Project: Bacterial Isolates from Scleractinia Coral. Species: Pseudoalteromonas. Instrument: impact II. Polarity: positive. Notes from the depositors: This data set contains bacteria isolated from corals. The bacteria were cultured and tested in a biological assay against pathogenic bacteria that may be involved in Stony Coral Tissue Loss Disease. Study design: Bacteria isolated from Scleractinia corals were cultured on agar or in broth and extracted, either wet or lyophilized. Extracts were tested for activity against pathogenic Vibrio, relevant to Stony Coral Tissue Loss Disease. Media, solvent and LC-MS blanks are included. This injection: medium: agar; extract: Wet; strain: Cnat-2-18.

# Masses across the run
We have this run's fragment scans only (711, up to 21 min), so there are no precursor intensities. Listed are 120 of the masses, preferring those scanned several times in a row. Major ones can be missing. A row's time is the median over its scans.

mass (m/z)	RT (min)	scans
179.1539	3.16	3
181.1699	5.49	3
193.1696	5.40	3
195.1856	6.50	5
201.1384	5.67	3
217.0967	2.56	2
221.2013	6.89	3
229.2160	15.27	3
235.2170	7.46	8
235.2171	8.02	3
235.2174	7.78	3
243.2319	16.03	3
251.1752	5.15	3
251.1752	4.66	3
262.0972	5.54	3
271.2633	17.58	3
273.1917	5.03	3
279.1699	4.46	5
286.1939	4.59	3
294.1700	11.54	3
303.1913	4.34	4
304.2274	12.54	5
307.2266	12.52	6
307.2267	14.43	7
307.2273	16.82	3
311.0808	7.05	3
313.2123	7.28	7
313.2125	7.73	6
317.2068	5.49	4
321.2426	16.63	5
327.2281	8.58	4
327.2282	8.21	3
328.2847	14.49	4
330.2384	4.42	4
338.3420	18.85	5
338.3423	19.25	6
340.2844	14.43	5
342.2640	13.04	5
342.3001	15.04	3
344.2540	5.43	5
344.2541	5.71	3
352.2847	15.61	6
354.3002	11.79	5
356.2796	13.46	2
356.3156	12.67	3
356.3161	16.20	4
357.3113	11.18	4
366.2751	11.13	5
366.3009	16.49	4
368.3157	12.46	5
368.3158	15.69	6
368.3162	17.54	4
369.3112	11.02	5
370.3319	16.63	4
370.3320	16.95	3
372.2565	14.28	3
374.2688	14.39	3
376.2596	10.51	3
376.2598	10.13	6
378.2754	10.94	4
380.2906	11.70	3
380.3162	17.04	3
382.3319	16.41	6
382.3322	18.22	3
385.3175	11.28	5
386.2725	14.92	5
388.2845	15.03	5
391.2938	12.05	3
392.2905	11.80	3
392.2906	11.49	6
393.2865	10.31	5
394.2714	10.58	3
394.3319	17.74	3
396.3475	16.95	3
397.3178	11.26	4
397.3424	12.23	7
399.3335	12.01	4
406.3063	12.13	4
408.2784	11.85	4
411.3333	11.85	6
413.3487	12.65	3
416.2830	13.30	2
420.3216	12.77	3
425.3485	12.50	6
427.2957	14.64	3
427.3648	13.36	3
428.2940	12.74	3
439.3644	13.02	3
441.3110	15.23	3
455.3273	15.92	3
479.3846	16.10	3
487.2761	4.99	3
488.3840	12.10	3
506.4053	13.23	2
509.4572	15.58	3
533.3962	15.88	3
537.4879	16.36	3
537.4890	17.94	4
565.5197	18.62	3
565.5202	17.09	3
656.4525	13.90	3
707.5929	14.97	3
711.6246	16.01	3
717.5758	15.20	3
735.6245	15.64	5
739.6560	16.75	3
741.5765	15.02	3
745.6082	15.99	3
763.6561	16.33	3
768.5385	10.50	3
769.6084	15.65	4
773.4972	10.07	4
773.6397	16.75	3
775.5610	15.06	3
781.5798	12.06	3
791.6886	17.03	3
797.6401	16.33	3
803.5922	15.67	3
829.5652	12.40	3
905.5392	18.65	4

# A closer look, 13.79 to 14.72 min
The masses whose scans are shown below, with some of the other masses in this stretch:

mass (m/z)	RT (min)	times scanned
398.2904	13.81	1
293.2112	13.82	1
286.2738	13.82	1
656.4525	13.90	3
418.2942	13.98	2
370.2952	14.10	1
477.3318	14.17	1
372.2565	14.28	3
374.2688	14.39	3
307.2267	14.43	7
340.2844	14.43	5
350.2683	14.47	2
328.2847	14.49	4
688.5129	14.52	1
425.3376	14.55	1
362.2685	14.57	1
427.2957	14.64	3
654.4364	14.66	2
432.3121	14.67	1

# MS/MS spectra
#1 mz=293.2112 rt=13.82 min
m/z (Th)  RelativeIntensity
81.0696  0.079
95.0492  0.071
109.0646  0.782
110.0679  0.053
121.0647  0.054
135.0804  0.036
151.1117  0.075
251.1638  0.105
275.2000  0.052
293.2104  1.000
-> Ion formula C18H29O3+; adduct and structure open. Confidence 0.99.

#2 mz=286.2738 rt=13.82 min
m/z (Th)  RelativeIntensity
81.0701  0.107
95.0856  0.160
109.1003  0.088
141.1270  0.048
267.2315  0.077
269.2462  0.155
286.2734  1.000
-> Ion formula C17H36NO2+; adduct and structure open. Confidence 0.98.

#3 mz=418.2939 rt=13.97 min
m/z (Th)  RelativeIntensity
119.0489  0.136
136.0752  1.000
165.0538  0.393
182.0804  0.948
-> Ion formula C25H40NO4+; adduct and structure open. Confidence 0.98. Class: Carboxylic acids and derivatives.

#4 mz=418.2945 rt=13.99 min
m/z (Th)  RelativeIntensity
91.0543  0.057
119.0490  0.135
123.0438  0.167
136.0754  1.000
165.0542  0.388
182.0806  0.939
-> C25H40NO4+; most likely C25H39NO4 as [M+H]+. No structure assigned. Confidence 0.98. Class: Carboxylic acids and derivatives.

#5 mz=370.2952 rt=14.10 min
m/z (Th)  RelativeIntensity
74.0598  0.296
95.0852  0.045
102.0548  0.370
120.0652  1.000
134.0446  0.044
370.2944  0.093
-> Ion formula C21H40NO4+; adduct and structure open. Confidence 1.00. Class: Carboxylic acids and derivatives.

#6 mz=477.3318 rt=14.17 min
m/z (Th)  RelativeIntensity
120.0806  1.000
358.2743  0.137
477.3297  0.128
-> C27H45N2O5+; most likely C27H44N2O5 as [M+H]+. No structure assigned. Confidence 0.78. Class: Carboxylic acids and derivatives.
Structure candidates for C27H44N2O5 [M+H]+, most likely first:
  0.09 CC(C)CCCCCCCCCCCC(=O)NC(Cc1ccccc1)C(=O)NC(CO)C(=O)O (in silico)
  0.03 CCCCCCCCCCCCCCC(=O)NC(Cc1ccccc1)C(=O)NC(CO)C(=O)O (in silico)
  0.88 none of these

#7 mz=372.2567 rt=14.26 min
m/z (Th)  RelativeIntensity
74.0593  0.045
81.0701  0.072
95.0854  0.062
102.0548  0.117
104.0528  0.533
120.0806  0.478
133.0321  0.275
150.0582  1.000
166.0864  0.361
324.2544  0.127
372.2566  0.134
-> C20H38NO3S+; most likely C20H37NO3S as [M+H]+. No structure assigned. Confidence 0.98. Class: Carboxylic acids and derivatives.

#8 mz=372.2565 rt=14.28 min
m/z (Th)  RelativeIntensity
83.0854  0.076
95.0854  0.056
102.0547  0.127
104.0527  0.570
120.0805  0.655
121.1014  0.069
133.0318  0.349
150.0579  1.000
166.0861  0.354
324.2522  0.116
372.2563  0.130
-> C20H38NO3S+; most likely C20H37NO3S as [M+H]+. No structure assigned. Confidence 0.98. Class: Carboxylic acids and derivatives.

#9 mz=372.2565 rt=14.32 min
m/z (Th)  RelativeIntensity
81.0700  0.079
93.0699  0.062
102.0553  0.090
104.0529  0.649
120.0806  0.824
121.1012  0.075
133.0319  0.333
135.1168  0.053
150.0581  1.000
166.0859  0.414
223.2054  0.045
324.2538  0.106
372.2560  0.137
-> C20H38NO3S+; most likely C20H37NO3S as [M+H]+. No structure assigned. Confidence 0.97. Class: Carboxylic acids and derivatives.

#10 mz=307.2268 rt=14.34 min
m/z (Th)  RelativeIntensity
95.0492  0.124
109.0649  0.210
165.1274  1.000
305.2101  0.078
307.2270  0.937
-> Ion formula C19H31O3+; adduct and structure open. Confidence 0.99.
Structure candidates for C19H30O3 [M+H]+, most likely first:
  0.39 9-(3-methyl-5-pentylfuran-2-yl)non-8-enoic acid, CCCCCc1cc(C)c(C=CCCCCCCC(=O)O)o1
  0.61 none of these

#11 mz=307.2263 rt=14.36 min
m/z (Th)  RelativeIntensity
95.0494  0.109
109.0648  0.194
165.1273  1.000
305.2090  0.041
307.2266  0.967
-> Ion formula C19H31O3+; adduct and structure open. Confidence 0.99.

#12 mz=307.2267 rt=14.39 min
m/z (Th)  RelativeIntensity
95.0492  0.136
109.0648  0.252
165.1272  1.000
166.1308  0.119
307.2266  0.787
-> Ion formula C19H31O3+; adduct and structure open. Confidence 1.00.

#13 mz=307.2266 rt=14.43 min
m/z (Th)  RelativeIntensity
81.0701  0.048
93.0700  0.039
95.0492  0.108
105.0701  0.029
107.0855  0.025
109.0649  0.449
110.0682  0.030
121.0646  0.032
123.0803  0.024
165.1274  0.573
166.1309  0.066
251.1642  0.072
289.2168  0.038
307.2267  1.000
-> Ion formula C19H31O3+; adduct and structure open. Confidence 1.00.

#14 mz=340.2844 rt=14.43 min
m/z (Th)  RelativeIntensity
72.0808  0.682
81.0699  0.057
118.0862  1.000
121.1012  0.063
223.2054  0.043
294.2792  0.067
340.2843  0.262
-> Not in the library, but it fragments like FA 15:1 amide of leucine offset by -14.0157 = -CH2. Likely C20H37NO3, observed as [M+H]+. Suggests one CH2 fewer (demethylated form or lower homolog).

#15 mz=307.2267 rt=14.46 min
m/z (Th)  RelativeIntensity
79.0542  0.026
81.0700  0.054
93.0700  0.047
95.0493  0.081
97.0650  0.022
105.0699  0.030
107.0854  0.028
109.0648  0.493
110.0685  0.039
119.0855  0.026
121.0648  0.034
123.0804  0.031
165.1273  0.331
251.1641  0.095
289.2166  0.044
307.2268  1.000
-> C19H31O3+; most likely C19H30O3 as [M+H]+. No structure assigned. Confidence 0.74.
Structure candidates for C19H30O3 [M+H]+, most likely first:
  0.20 9-(3-methyl-5-pentylfuran-2-yl)non-8-enoic acid, CCCCCc1cc(C)c(C=CCCCCCCC(=O)O)o1
  0.80 none of these

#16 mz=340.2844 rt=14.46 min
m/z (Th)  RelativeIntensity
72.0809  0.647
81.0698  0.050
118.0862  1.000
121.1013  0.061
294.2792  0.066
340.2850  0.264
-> C20H38NO3+; most likely C20H37NO3 as [M+H]+. No structure assigned. Confidence 0.95. Class: Carboxylic acids and derivatives.

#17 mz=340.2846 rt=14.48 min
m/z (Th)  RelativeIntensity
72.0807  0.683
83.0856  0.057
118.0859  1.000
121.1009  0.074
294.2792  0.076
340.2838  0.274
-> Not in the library, but it fragments like FA 18:1 amide of norvaline offset by -42.0470 = -C3H6. Formula C20H37NO3, [M+H]+. Suggests C3H6 fewer (shorter chain).

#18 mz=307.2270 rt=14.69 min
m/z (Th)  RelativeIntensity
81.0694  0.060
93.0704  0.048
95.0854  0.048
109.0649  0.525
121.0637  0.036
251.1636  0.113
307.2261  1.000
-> Ion formula C19H31O3+; adduct and structure open. Confidence 0.99.

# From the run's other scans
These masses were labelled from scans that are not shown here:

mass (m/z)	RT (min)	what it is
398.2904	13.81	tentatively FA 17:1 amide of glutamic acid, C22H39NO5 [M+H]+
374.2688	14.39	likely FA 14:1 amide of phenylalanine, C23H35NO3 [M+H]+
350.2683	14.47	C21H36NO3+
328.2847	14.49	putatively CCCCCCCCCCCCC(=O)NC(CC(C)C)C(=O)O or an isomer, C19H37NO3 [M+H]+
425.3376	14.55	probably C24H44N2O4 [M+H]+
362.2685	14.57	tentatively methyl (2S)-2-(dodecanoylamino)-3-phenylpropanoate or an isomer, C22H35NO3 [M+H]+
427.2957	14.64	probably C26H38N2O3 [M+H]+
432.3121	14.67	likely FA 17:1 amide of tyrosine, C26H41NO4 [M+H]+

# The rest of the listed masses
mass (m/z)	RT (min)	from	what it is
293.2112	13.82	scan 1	C18H29O3+
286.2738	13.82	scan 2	C17H36NO2+
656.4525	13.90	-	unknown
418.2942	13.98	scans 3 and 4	probably C25H39NO4 [M+H]+
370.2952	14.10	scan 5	C21H40NO4+
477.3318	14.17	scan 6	probably C27H44N2O5 [M+H]+
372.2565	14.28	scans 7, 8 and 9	probably C20H37NO3S [M+H]+
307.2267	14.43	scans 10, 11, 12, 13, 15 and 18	probably C19H30O3 [M+H]+
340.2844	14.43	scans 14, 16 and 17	probably C20H37NO3 [M+H]+
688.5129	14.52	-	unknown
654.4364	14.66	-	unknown